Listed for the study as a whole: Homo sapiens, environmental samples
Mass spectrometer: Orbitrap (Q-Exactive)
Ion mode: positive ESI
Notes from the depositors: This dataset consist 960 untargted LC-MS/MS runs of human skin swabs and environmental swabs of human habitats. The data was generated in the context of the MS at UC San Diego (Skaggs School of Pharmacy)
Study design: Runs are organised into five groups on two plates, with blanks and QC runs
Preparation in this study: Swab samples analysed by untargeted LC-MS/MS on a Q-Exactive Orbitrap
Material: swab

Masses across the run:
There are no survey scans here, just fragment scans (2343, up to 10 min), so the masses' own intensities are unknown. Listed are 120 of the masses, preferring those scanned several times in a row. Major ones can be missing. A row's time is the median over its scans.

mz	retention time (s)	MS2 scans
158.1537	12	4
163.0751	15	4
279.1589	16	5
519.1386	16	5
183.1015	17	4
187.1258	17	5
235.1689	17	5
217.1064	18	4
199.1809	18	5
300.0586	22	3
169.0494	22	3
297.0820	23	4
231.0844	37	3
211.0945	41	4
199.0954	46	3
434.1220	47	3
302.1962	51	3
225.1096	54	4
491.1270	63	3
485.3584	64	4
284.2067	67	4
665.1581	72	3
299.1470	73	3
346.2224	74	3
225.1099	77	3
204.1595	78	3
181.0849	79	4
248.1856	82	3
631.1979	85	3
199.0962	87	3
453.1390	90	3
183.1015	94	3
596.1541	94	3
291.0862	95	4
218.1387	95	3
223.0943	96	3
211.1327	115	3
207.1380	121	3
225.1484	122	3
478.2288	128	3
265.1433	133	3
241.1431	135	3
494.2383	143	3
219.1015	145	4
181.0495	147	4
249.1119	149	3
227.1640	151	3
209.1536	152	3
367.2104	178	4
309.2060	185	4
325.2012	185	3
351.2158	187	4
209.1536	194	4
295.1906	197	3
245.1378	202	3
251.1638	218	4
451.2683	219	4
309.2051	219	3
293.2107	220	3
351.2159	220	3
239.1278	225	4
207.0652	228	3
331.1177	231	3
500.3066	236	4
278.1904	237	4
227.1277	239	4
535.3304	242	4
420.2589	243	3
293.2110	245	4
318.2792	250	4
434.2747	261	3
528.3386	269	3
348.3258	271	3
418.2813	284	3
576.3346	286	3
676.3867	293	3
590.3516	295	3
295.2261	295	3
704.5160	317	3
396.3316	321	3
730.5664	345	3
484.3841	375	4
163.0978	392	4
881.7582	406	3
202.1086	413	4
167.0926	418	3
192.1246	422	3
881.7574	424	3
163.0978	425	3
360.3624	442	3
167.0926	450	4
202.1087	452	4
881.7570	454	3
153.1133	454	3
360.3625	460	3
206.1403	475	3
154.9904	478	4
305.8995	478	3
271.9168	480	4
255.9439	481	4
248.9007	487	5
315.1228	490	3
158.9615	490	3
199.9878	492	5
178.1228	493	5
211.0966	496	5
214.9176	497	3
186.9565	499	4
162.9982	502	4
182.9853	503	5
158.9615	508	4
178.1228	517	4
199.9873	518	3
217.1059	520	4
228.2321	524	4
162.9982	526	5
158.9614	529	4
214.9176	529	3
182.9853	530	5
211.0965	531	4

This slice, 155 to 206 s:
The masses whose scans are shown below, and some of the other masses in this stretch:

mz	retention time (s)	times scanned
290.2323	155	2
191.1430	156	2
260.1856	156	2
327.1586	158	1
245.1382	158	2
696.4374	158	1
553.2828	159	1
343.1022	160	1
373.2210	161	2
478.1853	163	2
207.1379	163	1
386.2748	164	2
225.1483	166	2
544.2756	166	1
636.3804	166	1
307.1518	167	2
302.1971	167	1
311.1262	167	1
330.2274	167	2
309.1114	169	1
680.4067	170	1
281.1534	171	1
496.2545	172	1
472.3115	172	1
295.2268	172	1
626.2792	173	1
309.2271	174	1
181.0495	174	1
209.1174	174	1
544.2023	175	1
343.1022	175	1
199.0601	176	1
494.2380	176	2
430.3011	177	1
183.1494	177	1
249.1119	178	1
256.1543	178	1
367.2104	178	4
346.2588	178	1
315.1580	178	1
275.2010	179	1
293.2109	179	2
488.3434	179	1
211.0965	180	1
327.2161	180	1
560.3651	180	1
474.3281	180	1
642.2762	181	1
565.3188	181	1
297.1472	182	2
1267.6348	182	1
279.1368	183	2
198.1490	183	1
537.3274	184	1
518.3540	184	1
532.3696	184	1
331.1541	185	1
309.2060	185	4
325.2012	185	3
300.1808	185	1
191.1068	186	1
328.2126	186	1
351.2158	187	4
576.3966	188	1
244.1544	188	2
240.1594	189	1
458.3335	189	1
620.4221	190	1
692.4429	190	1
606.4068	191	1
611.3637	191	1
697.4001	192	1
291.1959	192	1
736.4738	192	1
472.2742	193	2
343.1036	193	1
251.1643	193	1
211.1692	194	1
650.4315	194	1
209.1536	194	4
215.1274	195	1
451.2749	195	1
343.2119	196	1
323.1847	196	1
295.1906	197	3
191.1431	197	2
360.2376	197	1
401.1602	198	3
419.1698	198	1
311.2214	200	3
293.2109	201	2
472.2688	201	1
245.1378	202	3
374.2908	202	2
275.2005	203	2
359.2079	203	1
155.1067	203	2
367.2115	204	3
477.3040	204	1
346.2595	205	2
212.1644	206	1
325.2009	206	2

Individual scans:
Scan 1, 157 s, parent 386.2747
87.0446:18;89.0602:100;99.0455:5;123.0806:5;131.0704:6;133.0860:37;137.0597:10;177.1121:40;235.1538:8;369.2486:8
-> Ion C17H40NO8+, likely [M+NH4]+ of C17H36O8; structure open. Class: Organooxygen compounds.
Chance of each structure for C17H36O8 [M+NH4]+: CC(O)COC(C)COC(C)COCCOCCOCCOCCO (in silico) 7%; CC(CO)OCC(C)OCC(C)OCCOCCOCCOCCO (in silico) 6%; something else 87%
Fragment ions: m/z 369.2486 C17H37O8+ loss of NH3; m/z 177.1121 C8H17O4+; m/z 137.0597 C8H9O2+; m/z 133.0860 C6H13O3+; m/z 131.0704 C6H11O3+; m/z 123.0806 C8H11O+; m/z 89.0602 C4H9O2+; m/z 87.0446 C4H7O2+

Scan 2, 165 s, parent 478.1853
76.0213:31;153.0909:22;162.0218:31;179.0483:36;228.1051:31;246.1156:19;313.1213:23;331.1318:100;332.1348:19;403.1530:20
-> Ion C19H32N3O9S+, likely [M+H]+ of C19H31N3O9S; structure open.
Chance of each structure for C19H31N3O9S [M+H]+: CCCCCC(=O)C(CC(=O)O)SCC(NC(=O)CCC(N)C(=O)O)C(=O)NCC(=O)O (in silico) 5%; NC(CCC(=O)NC(CSC1CC(=O)OC1CCCCCO)C(=O)NCC(=O)O)C(=O)O (in silico) 4%; CCCCCC(=O)CC(SCC(NC(=O)CCC(N)C(=O)O)C(=O)NCC(=O)O)C(=O)O (in silico) 3%; something else 88%
Fragment ions: m/z 403.1530 C17H27N2O7S+ loss of C2H5NO2; m/z 331.1318 C14H23N2O5S+; m/z 313.1213 C14H21N2O4S+; m/z 228.1051 C11H18NO2S+; m/z 179.0483 C5H11N2O3S+; m/z 162.0218 C5H8NO3S+; m/z 153.0909 C9H13O2+; m/z 76.0213 C2H6NS+

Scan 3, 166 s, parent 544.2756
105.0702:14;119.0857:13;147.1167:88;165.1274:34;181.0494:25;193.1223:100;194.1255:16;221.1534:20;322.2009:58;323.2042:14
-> Ion formula probably C26H42NO11+.
Fragment ions: m/z 322.2009 C18H28NO4+; m/z 221.1534 C14H21O2+; m/z 193.1223 C12H17O2+; m/z 181.0494 C9H9O4+; m/z 165.1274 C11H17O+; m/z 147.1167 C11H15+; m/z 119.0857 C9H11+; m/z 105.0702 C8H9+

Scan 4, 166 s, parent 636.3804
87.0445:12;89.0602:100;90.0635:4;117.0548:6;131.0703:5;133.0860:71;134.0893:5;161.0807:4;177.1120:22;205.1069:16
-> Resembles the [M+NH4]+ spectrum of HO-PEG13-OH (OCCOCCOCCOCCOCCOCCOCCOCCOCCOCCOCCOCCOCCO, m/z 608.3852); the precursor differs by +CO. (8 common, 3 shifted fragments) Ion C27H58NO15+, neutral C27H54O15. The scaffold is a hypothesis.
Fragment ions: m/z 205.1069 C9H17O5+; m/z 177.1120 C8H17O4+; m/z 161.0807 C7H13O4+; m/z 133.0860 C6H13O3+; m/z 117.0548 C5H9O3+; m/z 89.0602 C4H9O2+; m/z 87.0445 C4H7O2+

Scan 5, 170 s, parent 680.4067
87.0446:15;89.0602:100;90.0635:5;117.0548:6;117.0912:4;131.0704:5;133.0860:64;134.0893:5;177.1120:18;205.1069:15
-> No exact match. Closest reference: HO-PEG14-OH, OCCOCCOCCOCCOCCOCCOCCOCCOCCOCCOCCOCCOCCOCCO ([M+NH4]+ 652.4114), shifted by +27.9949 (+CO). 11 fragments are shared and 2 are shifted. Likely C29H58O16, observed as [M+NH4]+. Treat the relationship as a lead only.
Fragment ions: m/z 205.1069 C9H17O5+; m/z 177.1120 C8H17O4+; m/z 133.0860 C6H13O3+; m/z 131.0704 C6H11O3+; m/z 117.0912 C6H13O2+; m/z 117.0548 C5H9O3+; m/z 89.0602 C4H9O2+; m/z 87.0446 C4H7O2+

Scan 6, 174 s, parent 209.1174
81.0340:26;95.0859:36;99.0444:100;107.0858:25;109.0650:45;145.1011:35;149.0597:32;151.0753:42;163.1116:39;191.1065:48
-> The ion is C12H17O3+.
Fragment ions: m/z 191.1065 C12H15O2+ loss of H2O; m/z 163.1116 C11H15O+ loss of CH2O2; m/z 151.0753 C9H11O2+ loss of C3H6O; m/z 149.0597 C9H9O2+ loss of C3H8O; m/z 145.1011 C11H13+ loss of CH2O2 + H2O; m/z 109.0650 C7H9O+; m/z 107.0858 C8H11+; m/z 99.0444 C5H7O2+; m/z 95.0859 C7H11+; m/z 81.0340 C5H5O+

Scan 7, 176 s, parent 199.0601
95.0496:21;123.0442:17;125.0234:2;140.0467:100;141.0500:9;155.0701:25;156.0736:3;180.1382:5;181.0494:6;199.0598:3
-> [M+H]+, C9H10O5, c1c(C(=O)O)cc(OC)c(O)c1OC, Syringic acid [level 2].
Fragment ions: m/z 199.0598 precursor; m/z 181.0494 C9H9O4+ loss of H2O; m/z 155.0701 C8H11O3+ loss of CO2; m/z 140.0467 C7H8O3+•; m/z 125.0234 C6H5O3+ loss of C3H6O2; m/z 123.0442 C7H7O2+ loss of C2H4O3; m/z 95.0496 C6H7O+

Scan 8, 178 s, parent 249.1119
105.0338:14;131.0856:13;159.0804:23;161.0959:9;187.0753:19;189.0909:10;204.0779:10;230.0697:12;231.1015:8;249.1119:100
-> The ion is C14H17O4+.
Fragment ions: m/z 249.1119 precursor; m/z 231.1015 C14H15O3+ loss of H2O; m/z 204.0779 C12H12O3+•; m/z 189.0909 C12H13O2+ loss of C2H4O2; m/z 187.0753 C12H11O2+ loss of C2H6O2; m/z 161.0959 C11H13O+ loss of C3H4O3; m/z 159.0804 C11H11O+ loss of C3H6O3; m/z 131.0856 C10H11+; m/z 105.0338 C7H5O+

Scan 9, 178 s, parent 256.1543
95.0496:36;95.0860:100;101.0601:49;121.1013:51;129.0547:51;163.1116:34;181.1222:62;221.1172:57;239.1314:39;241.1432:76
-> The ion is C13H22NO4+.
Fragment ions: m/z 221.1172 C13H17O3+ loss of H2O + NH3; m/z 181.1222 C11H17O2+ loss of C2H5NO2; m/z 163.1116 C11H15O+ loss of C2H7NO3; m/z 129.0547 C6H9O3+; m/z 121.1013 C9H13+; m/z 101.0601 C5H9O2+; m/z 95.0860 C7H11+; m/z 95.0496 C6H7O+

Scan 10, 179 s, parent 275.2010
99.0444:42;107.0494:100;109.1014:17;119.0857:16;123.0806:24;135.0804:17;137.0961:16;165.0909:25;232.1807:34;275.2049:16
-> Ion C18H27O2+, likely [M+H]+ of C18H26O2; structure open.
Fragment ions: m/z 165.0909 C10H13O2+; m/z 137.0961 C9H13O+; m/z 135.0804 C9H11O+; m/z 123.0806 C8H11O+; m/z 119.0857 C9H11+; m/z 109.1014 C8H13+; m/z 107.0494 C7H7O+; m/z 99.0444 C5H7O2+

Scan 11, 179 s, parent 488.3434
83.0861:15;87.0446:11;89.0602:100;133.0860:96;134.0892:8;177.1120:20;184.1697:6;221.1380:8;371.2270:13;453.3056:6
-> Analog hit: undecaethylene glycol | OCCOCCOCCOCCOCCOCCOCCOCCOCCOCCOCCO | [M+NH4]+ | delta -31.9898 | -O2. 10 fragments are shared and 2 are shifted. That gives C22H46O10 ([M+NH4]+). Likely change: two oxygens fewer. The scaffold is a hypothesis.
Fragment ions: m/z 221.1380 C10H21O5+; m/z 177.1120 C8H17O4+; m/z 133.0860 C6H13O3+; m/z 89.0602 C4H9O2+; m/z 87.0446 C4H7O2+

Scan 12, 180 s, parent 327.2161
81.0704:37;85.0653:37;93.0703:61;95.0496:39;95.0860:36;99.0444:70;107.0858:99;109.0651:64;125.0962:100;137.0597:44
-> Ion C18H31O5+, likely [M+H]+ of C18H30O5; structure open.
Fragment ions: m/z 137.0597 C8H9O2+; m/z 125.0962 C8H13O+; m/z 109.0651 C7H9O+; m/z 107.0858 C8H11+; m/z 99.0444 C5H7O2+; m/z 95.0860 C7H11+; m/z 95.0496 C6H7O+; m/z 93.0703 C7H9+; m/z 85.0653 C5H9O+; m/z 81.0704 C6H9+

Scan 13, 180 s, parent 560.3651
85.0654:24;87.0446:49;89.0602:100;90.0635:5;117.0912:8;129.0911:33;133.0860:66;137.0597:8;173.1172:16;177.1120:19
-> Ion C25H54NO12+, likely [M+NH4]+ of C25H50O12; structure open.
Chance of each structure for C25H50O12 [M+NH4]+: C=CCOCCOCCOCCOCCOCCOCCOCCOCCOCCOCCOCCO 44%; CC(C)(C)OC(=O)CCOCCOCCOCCOCCOCCOCCOCCOCCOCCO 5%; C=C(C)OCCOCCOCCOCCOCCOCCOCCOCCOCCOCCOCCO (in silico) 3%; something else 48%
Fragment ions: m/z 177.1120 C8H17O4+; m/z 173.1172 C9H17O3+; m/z 137.0597 C8H9O2+; m/z 133.0860 C6H13O3+; m/z 129.0911 C7H13O2+; m/z 117.0912 C6H13O2+; m/z 89.0602 C4H9O2+; m/z 87.0446 C4H7O2+; m/z 85.0654 C5H9O+

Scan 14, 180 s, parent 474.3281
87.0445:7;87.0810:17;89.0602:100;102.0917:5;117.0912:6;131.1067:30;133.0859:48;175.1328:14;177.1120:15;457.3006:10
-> The ion is C21H48NO10+.
Fragment ions: m/z 457.3006 C21H45O10+ loss of NH3; m/z 177.1120 C8H17O4+; m/z 175.1328 C9H19O3+; m/z 133.0859 C6H13O3+; m/z 131.1067 C7H15O2+; m/z 117.0912 C6H13O2+; m/z 89.0602 C4H9O2+; m/z 87.0810 C5H11O+; m/z 87.0445 C4H7O2+

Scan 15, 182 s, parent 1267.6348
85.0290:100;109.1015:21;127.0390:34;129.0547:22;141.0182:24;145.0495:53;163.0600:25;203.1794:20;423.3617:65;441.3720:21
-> The ion is C60H99O28+.
Fragment ions: m/z 441.3720 C30H49O2+; m/z 423.3617 C30H47O+; m/z 203.1794 C15H23+; m/z 163.0600 C6H11O5+; m/z 145.0495 C6H9O4+; m/z 141.0182 C6H5O4+; m/z 129.0547 C6H9O3+; m/z 127.0390 C6H7O3+; m/z 109.1015 C8H13+; m/z 85.0290 C4H5O2+

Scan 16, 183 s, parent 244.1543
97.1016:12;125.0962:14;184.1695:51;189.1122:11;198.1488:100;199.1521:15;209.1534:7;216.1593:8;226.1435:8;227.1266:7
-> The ion is C12H22NO4+.
Fragment ions: m/z 226.1435 C12H20NO3+ loss of H2O; m/z 216.1593 C11H22NO3+ loss of CO; m/z 198.1488 C11H20NO2+ loss of CH2O2; m/z 189.1122 C9H17O4+ loss of C3H5N; m/z 125.0962 C8H13O+; m/z 97.1016 C7H13+

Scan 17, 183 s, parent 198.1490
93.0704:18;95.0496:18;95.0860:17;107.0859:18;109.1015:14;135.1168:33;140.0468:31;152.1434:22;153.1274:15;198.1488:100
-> The ion is C11H20NO2+.
Fragment ions: m/z 198.1488 precursor; m/z 153.1274 C10H17O+ loss of CH3NO; m/z 152.1434 C10H18N+ loss of CH2O2; m/z 135.1168 C10H15+ loss of CH5NO2; m/z 109.1015 C8H13+ loss of C3H7NO2; m/z 107.0859 C8H11+ loss of C3H9NO2; m/z 95.0860 C7H11+; m/z 95.0496 C6H7O+; m/z 93.0704 C7H9+

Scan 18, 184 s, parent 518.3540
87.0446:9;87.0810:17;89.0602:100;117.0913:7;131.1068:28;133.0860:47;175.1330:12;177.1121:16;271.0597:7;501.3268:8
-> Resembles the [M+NH4]+ spectrum of dodecaethylene glycol (OCCOCCOCCOCCOCCOCCOCCOCCOCCOCCOCCOCCO, m/z 564.3590); the precursor differs by -CH2O2. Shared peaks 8, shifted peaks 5. So [M+NH4]+ of C23H48O11. The formula is firmer than the structure.
Fragment ions: m/z 501.3268 C23H49O11+ loss of NH3; m/z 177.1121 C8H17O4+; m/z 175.1330 C9H19O3+; m/z 133.0860 C6H13O3+; m/z 131.1068 C7H15O2+; m/z 117.0913 C6H13O2+; m/z 89.0602 C4H9O2+; m/z 87.0810 C5H11O+; m/z 87.0446 C4H7O2+

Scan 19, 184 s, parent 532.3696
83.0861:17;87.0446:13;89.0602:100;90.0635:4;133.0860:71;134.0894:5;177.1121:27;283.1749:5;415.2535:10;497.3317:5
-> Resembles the [M+NH4]+ spectrum of dodecaethylene glycol (OCCOCCOCCOCCOCCOCCOCCOCCOCCOCCOCCOCCO, m/z 564.3590); the precursor differs by -O2. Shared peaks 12, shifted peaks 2. Formula C24H50O11, [M+NH4]+. The scaffold is a hypothesis.
Fragment ions: m/z 177.1121 C8H17O4+; m/z 133.0860 C6H13O3+; m/z 89.0602 C4H9O2+; m/z 87.0446 C4H7O2+

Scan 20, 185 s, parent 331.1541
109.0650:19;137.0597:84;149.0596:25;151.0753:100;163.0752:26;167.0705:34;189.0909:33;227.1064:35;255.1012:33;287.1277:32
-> The ion is C19H23O5+.
Fragment ions: m/z 287.1277 C17H19O4+ loss of C2H4O; m/z 255.1012 C16H15O3+ loss of C3H8O2; m/z 227.1064 C15H15O2+; m/z 189.0909 C12H13O2+; m/z 167.0705 C9H11O3+; m/z 163.0752 C10H11O2+; m/z 151.0753 C9H11O2+; m/z 149.0596 C9H9O2+; m/z 137.0597 C8H9O2+; m/z 109.0650 C7H9O+

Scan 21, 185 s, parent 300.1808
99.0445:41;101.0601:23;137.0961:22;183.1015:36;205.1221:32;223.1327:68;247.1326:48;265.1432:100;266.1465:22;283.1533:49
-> Ion C15H26NO5+, likely [M+NH4]+ of C15H22O5; structure open.
Fragment ions: m/z 265.1432 C15H21O4+ loss of H2O + NH3; m/z 247.1326 C15H19O3+ loss of 2 H2O + NH3; m/z 223.1327 C13H19O3+ loss of C2H7NO2; m/z 205.1221 C13H17O2+; m/z 183.1015 C10H15O3+; m/z 137.0961 C9H13O+; m/z 101.0601 C5H9O2+; m/z 99.0445 C5H7O2+

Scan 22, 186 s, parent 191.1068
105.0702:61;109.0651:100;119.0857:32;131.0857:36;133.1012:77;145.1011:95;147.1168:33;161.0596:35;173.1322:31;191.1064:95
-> The ion is C12H15O2+.
Fragment ions: m/z 191.1064 precursor; m/z 161.0596 C10H9O2+ loss of C2H6; m/z 147.1168 C11H15+ loss of CO2; m/z 145.1011 C11H13+ loss of CH2O2; m/z 133.1012 C10H13+ loss of C2H2O2; m/z 131.0857 C10H11+ loss of C2H4O2; m/z 119.0857 C9H11+ loss of C3H4O2; m/z 109.0651 C7H9O+ loss of C5H6O; m/z 105.0702 C8H9+ loss of C4H6O2

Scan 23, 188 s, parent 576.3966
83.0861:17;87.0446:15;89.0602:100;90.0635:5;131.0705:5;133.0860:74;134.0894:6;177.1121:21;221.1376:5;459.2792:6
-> Level 3: related to the [M+NH4]+ ion of undecaethylene glycol, OCCOCCOCCOCCOCCOCCOCCOCCOCCOCCOCCO, with +C4H8 (+56.0626 Da). (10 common, 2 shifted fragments) That gives C26H54O12 ([M+NH4]+). The formula is firmer than the structure.
Fragment ions: m/z 177.1121 C8H17O4+; m/z 133.0860 C6H13O3+; m/z 131.0705 C6H11O3+; m/z 89.0602 C4H9O2+; m/z 87.0446 C4H7O2+

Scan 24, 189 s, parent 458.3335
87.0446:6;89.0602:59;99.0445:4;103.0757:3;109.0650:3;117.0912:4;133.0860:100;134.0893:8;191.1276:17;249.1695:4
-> Ion C21H48NO9+, likely [M+NH4]+ of C21H44O9; structure open. Class: Organooxygen compounds.
Chance of each structure for C21H44O9 [M+NH4]+: CC(CO)OCC(C)OCC(C)OCC(C)OCC(C)OCCOCCOCCO (in silico) 9%; CC(O)COC(C)COC(C)COC(C)COC(C)COCCOCCOCCO (in silico) 4%; something else 87%
Fragment ions: m/z 191.1276 C9H19O4+; m/z 133.0860 C6H13O3+; m/z 89.0602 C4H9O2+; m/z 87.0446 C4H7O2+

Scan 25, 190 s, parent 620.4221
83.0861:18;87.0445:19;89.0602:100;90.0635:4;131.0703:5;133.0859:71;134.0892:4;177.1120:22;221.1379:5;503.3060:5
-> Ion formula probably C28H62NO13+.
Fragment ions: m/z 503.3060 C22H47O12+; m/z 221.1379 C10H21O5+; m/z 177.1120 C8H17O4+; m/z 133.0859 C6H13O3+; m/z 131.0703 C6H11O3+; m/z 89.0602 C4H9O2+; m/z 87.0445 C4H7O2+; m/z 83.0861 C6H11+

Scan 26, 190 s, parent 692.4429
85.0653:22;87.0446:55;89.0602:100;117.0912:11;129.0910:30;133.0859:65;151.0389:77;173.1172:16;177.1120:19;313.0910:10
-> Ion C31H66NO15+, likely [M+NH4]+ of C31H62O15; structure open.
Chance of each structure for C31H62O15 [M+NH4]+: C=CCOCCOCCOCCOCCOCCOCCOCCOCCOCCOCCOCCOCCOCCOCCO 37%; C=C(C)OCCOCCOCCOCCOCCOCCOCCOCCOCCOCCOCCOCCOCCOCCO (in silico) 3%; something else 60%
Fragment ions: m/z 177.1120 C8H17O4+; m/z 173.1172 C9H17O3+; m/z 151.0389 C8H7O3+; m/z 133.0859 C6H13O3+; m/z 129.0910 C7H13O2+; m/z 117.0912 C6H13O2+; m/z 89.0602 C4H9O2+; m/z 87.0446 C4H7O2+; m/z 85.0653 C5H9O+

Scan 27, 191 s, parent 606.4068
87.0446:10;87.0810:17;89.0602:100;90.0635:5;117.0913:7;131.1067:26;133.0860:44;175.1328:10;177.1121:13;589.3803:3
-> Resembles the [M+NH4]+ spectrum of dodecaethylene glycol (OCCOCCOCCOCCOCCOCCOCCOCCOCCOCCOCCOCCO, m/z 564.3590); the precursor differs by +C3H6. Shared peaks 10, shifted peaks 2. Ion C27H60NO13+, neutral C27H56O13. Treat the relationship as a lead only.
Fragment ions: m/z 589.3803 C27H57O13+ loss of NH3; m/z 177.1121 C8H17O4+; m/z 175.1328 C9H19O3+; m/z 133.0860 C6H13O3+; m/z 131.1067 C7H15O2+; m/z 117.0913 C6H13O2+; m/z 89.0602 C4H9O2+; m/z 87.0446 C4H7O2+

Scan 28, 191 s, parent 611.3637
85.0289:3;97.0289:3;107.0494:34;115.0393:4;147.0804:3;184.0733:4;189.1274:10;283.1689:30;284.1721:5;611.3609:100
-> Appears at about the same time as scan 27, and together they fit one molecule, C27H56O13, as [M+NH4]+ there and [M+Na]+ here. So this ion is probably C27H56NaO13+.
Fragment ions: m/z 611.3609 precursor; m/z 283.1689 C19H23O2+; m/z 189.1274 C13H17O+; m/z 147.0804 C10H11O+; m/z 115.0393 C5H7O3+; m/z 107.0494 C7H7O+; m/z 97.0289 C5H5O2+; m/z 85.0289 C4H5O2+

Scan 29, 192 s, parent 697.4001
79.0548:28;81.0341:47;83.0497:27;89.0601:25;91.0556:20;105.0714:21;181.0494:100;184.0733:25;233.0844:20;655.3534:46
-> Comes out with scan 26, and the two masses fit one molecule, C31H62O15, as [M+NH4]+ there and [M+Na]+ here. That would make the ion C31H62NaO15+.
Fragment ions: m/z 655.3534 C28H56NaO15+ loss of C3H6; m/z 181.0494 C9H9O4+; m/z 89.0601 C4H9O2+; m/z 83.0497 C5H7O+; m/z 81.0341 C5H5O+; m/z 79.0548 C6H7+

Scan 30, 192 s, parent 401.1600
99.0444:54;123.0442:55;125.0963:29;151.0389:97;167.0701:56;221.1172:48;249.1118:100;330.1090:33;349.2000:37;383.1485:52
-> Ion formula probably C22H25O7+. A better scan would help confirm this.
Fragment ions: m/z 383.1485 C22H23O6+ loss of H2O; m/z 249.1118 C14H17O4+; m/z 221.1172 C13H17O3+; m/z 167.0701 C9H11O3+; m/z 151.0389 C8H7O3+; m/z 125.0963 C8H13O+; m/z 123.0442 C7H7O2+; m/z 99.0444 C5H7O2+

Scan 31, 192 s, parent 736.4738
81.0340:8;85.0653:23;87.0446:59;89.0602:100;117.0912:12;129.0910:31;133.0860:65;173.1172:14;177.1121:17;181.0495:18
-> Low-mass fragments fit 173.1172 C9H17O3+, 133.0860 C6H13O3+, 129.0910 C7H13O2+, 117.0912 C6H13O2+, 89.0602 C4H9O2+, 87.0446 C4H7O2+, 85.0653 C5H9O+, 81.0340 C5H5O+. Commonly read as 133.0860 (polyethylene glycol unit), 89.0602 (polyethylene glycol unit), though other structures fit. Tentative formulas, best first: C39H66N3O10+, score 0.27. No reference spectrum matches.

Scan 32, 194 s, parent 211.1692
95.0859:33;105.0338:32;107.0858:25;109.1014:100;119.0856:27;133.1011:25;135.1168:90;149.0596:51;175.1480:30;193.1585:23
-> Ion C13H23O2+, likely [M+H]+ of C13H22O2; structure open.
Fragment ions: m/z 193.1585 C13H21O+ loss of H2O; m/z 175.1480 C13H19+ loss of 2 H2O; m/z 135.1168 C10H15+ loss of C3H8O2; m/z 133.1011 C10H13+; m/z 109.1014 C8H13+; m/z 107.0858 C8H11+; m/z 95.0859 C7H11+

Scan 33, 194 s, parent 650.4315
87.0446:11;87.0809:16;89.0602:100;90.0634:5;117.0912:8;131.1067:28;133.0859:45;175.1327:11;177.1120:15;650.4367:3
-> Ion C29H64NO14+, likely [M+NH4]+ of C29H60O14; structure open.
Chance of each structure for C29H60O14 [M+NH4]+: CCCOCCOCCOCCOCCOCCOCCOCCOCCOCCOCCOCCOCCOCCO (in silico) 9%; CC(C)OCCOCCOCCOCCOCCOCCOCCOCCOCCOCCOCCOCCOCCO (in silico) 6%; something else 85%
Fragment ions: m/z 650.4367 precursor; m/z 177.1120 C8H17O4+; m/z 175.1327 C9H19O3+; m/z 133.0859 C6H13O3+; m/z 131.1067 C7H15O2+; m/z 117.0912 C6H13O2+; m/z 89.0602 C4H9O2+; m/z 87.0809 C5H11O+; m/z 87.0446 C4H7O2+

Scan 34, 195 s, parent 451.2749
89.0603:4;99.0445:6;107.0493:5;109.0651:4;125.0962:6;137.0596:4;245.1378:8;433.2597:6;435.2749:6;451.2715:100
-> Low-mass fragments fit 125.0962 C8H13O+, 109.0651 C7H9O+, 107.0493 C7H7O+, 99.0445 C5H7O2+, 89.0603 C4H9O2+. Commonly read as 89.0603 (polyethylene glycol unit), though other structures fit. No confident formula. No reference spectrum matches.

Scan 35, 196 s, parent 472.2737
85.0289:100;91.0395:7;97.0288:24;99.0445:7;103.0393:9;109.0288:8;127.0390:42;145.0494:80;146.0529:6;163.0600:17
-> Ion C20H42NO11+, likely [M+NH4]+ of C20H38O11; structure open. Class: Fatty Acyls.
Chance of each structure for C20H38O11 [M+NH4]+: CCCCCCCCOC1OC(CO)C(OC2OC(CO)C(O)C(O)C2O)C(O)C1O 18%; something else 82%
Fragment ions: m/z 163.0600 C6H11O5+; m/z 145.0494 C6H9O4+; m/z 127.0390 C6H7O3+; m/z 109.0288 C6H5O2+; m/z 103.0393 C4H7O3+; m/z 99.0445 C5H7O2+; m/z 97.0288 C5H5O2+; m/z 91.0395 C3H7O3+; m/z 85.0289 C4H5O2+

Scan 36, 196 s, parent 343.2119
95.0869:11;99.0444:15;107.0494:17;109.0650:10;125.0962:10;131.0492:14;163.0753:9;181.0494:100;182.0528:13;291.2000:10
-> Ion C18H31O6+, likely [M+H]+ of C18H30O6; structure open. A better scan would help confirm this.
Fragment ions: m/z 181.0494 C9H9O4+; m/z 163.0753 C10H11O2+; m/z 131.0492 C9H7O+; m/z 125.0962 C8H13O+; m/z 109.0650 C7H9O+; m/z 107.0494 C7H7O+; m/z 99.0444 C5H7O2+

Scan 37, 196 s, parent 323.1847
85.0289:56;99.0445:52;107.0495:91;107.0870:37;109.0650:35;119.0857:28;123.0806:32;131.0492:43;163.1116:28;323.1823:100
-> Tentative formulas, best first: C18H27O5+, score 0.78. Under C18H27O5+: fragments: 163.1116 C11H15O+, 131.0492 C9H7O+, 123.0806 C8H11O+, 119.0857 C9H11+, 109.0650 C7H9O+, 107.0495 C7H7O+, 99.0445 C5H7O2+, 85.0289 C4H5O2+. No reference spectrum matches. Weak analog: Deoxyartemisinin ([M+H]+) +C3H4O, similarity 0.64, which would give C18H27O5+.

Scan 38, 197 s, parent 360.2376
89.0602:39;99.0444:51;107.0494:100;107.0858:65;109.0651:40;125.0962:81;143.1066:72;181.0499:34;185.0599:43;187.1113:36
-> Appears at about the same time as scan 36, and the two masses fit one molecule, C18H30O6, as [M+H]+ there and [M+NH4]+ here. The ion is then C18H34NO6+.
Fragment ions: m/z 187.1113 C13H15O+; m/z 185.0599 C12H9O2+; m/z 181.0499 C9H9O4+; m/z 143.1066 C8H15O2+; m/z 125.0962 C8H13O+; m/z 109.0651 C7H9O+; m/z 107.0858 C8H11+; m/z 107.0494 C7H7O+; m/z 99.0444 C5H7O2+; m/z 89.0602 C4H9O2+

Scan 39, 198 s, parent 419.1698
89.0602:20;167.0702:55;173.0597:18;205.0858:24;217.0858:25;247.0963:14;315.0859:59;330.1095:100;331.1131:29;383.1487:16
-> [M+H]+ of C22H26O8; probably syringaresinol, COc1cc(C2OCC3C(c4cc(OC)c(O)c(OC)c4)OCC23)cc(OC)c1O or a near isomer.
Chance of each structure for C22H26O8 [M+H]+: syringaresinol, COc1cc(C2OCC3C(c4cc(OC)c(O)c(OC)c4)OCC23)cc(OC)c1O 33%; something else 67%
Fragment ions: m/z 383.1487 C22H23O6+ loss of 2 H2O; m/z 330.1095 C18H18O6+•; m/z 315.0859 C17H15O6+; m/z 247.0963 C14H15O4+; m/z 217.0858 C13H13O3+; m/z 205.0858 C12H13O3+; m/z 173.0597 C11H9O2+; m/z 167.0702 C9H11O3+; m/z 89.0602 C4H9O2+

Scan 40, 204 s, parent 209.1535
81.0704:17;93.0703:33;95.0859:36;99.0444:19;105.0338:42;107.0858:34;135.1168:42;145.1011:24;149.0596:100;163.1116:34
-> Ion C13H21O2+, likely [M+H]+ of C13H20O2; structure open.
Chance of each structure for C13H20O2 [M+H]+: CC(=O)C=CC12OC1(C)CCCC2(C)C 9%; CC1=CC(=O)CC(C)(C)C1C=CC(C)O 6%; something else 85%
Fragment ions: m/z 163.1116 C11H15O+ loss of C2H6O; m/z 145.1011 C11H13+; m/z 135.1168 C10H15+ loss of C3H6O2; m/z 107.0858 C8H11+; m/z 105.0338 C7H5O+; m/z 99.0444 C5H7O2+; m/z 95.0859 C7H11+; m/z 93.0703 C7H9+; m/z 81.0704 C6H9+

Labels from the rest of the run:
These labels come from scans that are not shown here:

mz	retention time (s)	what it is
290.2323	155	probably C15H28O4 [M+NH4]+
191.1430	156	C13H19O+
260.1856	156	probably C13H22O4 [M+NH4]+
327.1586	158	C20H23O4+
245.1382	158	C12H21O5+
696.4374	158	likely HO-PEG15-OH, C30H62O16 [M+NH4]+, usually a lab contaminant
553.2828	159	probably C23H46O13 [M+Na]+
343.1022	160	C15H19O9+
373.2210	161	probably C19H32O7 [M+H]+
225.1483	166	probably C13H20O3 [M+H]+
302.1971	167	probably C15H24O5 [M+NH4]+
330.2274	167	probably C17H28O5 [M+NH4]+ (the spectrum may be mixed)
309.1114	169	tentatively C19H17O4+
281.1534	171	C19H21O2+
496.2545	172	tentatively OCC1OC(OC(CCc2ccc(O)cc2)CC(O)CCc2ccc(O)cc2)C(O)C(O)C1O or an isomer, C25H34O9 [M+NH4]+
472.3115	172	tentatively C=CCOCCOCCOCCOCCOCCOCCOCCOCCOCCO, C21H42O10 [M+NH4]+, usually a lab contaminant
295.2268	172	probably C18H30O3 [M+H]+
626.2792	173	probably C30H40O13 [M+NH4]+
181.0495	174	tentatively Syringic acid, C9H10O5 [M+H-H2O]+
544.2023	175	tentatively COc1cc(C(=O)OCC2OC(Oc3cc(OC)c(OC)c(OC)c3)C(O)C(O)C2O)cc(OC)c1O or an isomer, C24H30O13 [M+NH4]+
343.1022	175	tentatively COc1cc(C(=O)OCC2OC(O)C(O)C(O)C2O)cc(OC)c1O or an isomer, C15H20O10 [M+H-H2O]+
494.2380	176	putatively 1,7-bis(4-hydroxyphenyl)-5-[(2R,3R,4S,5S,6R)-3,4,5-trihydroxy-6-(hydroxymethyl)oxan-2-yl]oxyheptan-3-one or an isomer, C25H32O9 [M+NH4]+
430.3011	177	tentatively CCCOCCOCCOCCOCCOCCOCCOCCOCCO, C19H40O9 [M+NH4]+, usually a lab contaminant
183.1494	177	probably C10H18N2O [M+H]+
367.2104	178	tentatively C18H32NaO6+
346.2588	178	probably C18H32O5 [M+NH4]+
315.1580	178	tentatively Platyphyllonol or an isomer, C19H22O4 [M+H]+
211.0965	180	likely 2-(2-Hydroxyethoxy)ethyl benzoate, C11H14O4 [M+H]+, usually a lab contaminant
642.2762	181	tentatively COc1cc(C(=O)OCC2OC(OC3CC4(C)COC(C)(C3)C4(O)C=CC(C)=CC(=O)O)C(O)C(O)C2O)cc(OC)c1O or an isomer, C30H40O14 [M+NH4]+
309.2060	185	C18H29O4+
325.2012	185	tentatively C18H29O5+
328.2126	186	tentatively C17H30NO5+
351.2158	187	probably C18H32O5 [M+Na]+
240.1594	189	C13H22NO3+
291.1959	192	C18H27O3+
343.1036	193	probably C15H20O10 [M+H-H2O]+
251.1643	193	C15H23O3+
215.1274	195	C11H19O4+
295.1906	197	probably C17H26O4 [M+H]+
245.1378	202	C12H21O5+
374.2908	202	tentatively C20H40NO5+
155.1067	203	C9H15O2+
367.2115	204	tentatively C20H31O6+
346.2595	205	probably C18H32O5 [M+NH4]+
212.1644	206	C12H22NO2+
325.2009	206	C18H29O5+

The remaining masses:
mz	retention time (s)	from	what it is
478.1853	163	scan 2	probably C19H31N3O9S [M+H]+
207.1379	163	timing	probably [M+H-H2O]+ of the molecule that gives 225.1483 (C13H20O3)
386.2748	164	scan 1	probably C17H36O8 [M+NH4]+, in a PEG-type series, so probably a contaminant
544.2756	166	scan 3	tentatively C26H42NO11+
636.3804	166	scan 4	probably C27H54O15 [M+NH4]+, in a PEG-type series, so probably a contaminant
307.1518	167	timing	probably [M+Na]+ of the molecule that gives 302.1971 (C15H24O5)
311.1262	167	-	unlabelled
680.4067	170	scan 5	probably C29H58O16 [M+NH4]+, in a PEG-type series, so probably a contaminant
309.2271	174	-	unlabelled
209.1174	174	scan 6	C12H17O3+
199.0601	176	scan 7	putatively Syringic acid, C9H10O5 [M+H]+
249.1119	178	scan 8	C14H17O4+
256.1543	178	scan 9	C13H22NO4+
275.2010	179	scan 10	probably C18H26O2 [M+H]+
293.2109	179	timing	probably [M+H-2H2O]+ of the molecule that gives 346.2588 (C18H32O5)
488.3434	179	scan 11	probably C22H46O10 [M+NH4]+, in a PEG-type series, so probably a contaminant
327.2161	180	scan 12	probably C18H30O5 [M+H]+
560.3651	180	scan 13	probably C25H50O12 [M+NH4]+, in a PEG-type series, so probably a contaminant
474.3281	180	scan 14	C21H48NO10+, in a PEG-type series, so probably a contaminant
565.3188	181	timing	probably [M+Na]+ of the molecule that gives 560.3651 (C25H50O12), in a PEG-type series, so probably a contaminant
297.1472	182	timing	probably [M+H-H2O]+ of the molecule that gives 315.1580 (tentatively Platyphyllonol or an isomer)
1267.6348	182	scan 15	C60H99O28+
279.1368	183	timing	probably [M+H-2H2O]+ of the molecule that gives 315.1580 (tentatively Platyphyllonol or an isomer)
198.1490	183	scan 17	C11H20NO2+
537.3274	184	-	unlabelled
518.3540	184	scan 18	probably C23H48O11 [M+NH4]+, in a PEG-type series, so probably a contaminant
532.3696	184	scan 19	probably C24H50O11 [M+NH4]+, in a PEG-type series, so probably a contaminant
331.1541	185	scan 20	C19H23O5+
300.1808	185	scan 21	probably C15H22O5 [M+NH4]+
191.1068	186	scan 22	C12H15O2+
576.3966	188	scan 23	probably C26H54O12 [M+NH4]+, in a PEG-type series, so probably a contaminant
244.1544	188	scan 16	C12H22NO4+
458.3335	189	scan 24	probably C21H44O9 [M+NH4]+
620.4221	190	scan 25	tentatively C28H62NO13+, in a PEG-type series, so probably a contaminant
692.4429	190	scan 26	probably C31H62O15 [M+NH4]+, in a PEG-type series, so probably a contaminant
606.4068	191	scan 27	probably C27H56O13 [M+NH4]+, in a PEG-type series, so probably a contaminant
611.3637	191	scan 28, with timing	probably [M+Na]+ of the molecule that gives 606.4068 (C27H56O13), in a PEG-type series, so probably a contaminant
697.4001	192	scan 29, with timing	probably [M+Na]+ of the molecule that gives 692.4429 (C31H62O15), in a PEG-type series, so probably a contaminant
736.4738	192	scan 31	unlabelled
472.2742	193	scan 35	probably C20H38O11 [M+NH4]+
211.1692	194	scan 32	probably C13H22O2 [M+H]+
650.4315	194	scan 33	probably C29H60O14 [M+NH4]+, in a PEG-type series, so probably a contaminant
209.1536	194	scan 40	probably C13H20O2 [M+H]+
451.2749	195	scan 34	unlabelled
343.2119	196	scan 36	probably C18H30O6 [M+H]+
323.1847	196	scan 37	unlabelled
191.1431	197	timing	probably [M+H-H2O]+ of the molecule that gives 209.1536 (C13H20O2)
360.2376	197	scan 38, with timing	probably [M+NH4]+ of the molecule that gives 343.2119 (C18H30O6)
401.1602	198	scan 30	tentatively C22H25O7+
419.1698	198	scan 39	likely syringaresinol or an isomer, C22H26O8 [M+H]+
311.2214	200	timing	probably [M+H-H2O]+ of the molecule that gives 346.2595 (C18H32O5)
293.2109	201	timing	probably [M+H-2H2O]+ of the molecule that gives 346.2595 (C18H32O5)
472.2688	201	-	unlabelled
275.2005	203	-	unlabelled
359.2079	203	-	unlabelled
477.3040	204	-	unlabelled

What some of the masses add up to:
- At 166 s, 2 masses probably come from one molecule, C13H20O3: 225.1483 [M+H]+ and 207.1379 [M+H-H2O]+.
- At 167 s, 2 masses probably come from one molecule, C15H24O5: 302.1971 [M+NH4]+ and 307.1518 [M+Na]+.
- At 178 s, 2 masses probably come from one molecule, C18H32O5: 346.2588 [M+NH4]+ and 293.2109 [M+H-2H2O]+.
- At 178 s, 3 masses probably come from one molecule, tentatively Platyphyllonol or an isomer (C19H22O4): 315.1580 [M+H]+, 297.1472 [M+H-H2O]+ and 279.1368 [M+H-2H2O]+.
- At 180 s, 2 masses probably come from one molecule, C25H50O12, in a PEG-type series, so probably a contaminant: 560.3651 [M+NH4]+ and 565.3188 [M+Na]+.
- At 190 s, 2 masses probably come from one molecule, C31H62O15, in a PEG-type series, so probably a contaminant: 692.4429 [M+NH4]+ and 697.4001 [M+Na]+.
- At 191 s, 2 masses probably come from one molecule, C27H56O13, in a PEG-type series, so probably a contaminant: 606.4068 [M+NH4]+ and 611.3637 [M+Na]+.
- At 194 s, 2 masses probably come from one molecule, C13H20O2: 209.1536 [M+H]+ and 191.1431 [M+H-H2O]+.
- At 196 s, 2 masses probably come from one molecule, C18H30O6: 343.2119 [M+H]+ and 360.2376 [M+NH4]+.
- At 205 s, 3 masses probably come from one molecule, C18H32O5: 346.2595 [M+NH4]+, 311.2214 [M+H-H2O]+ and 293.2109 [M+H-2H2O]+.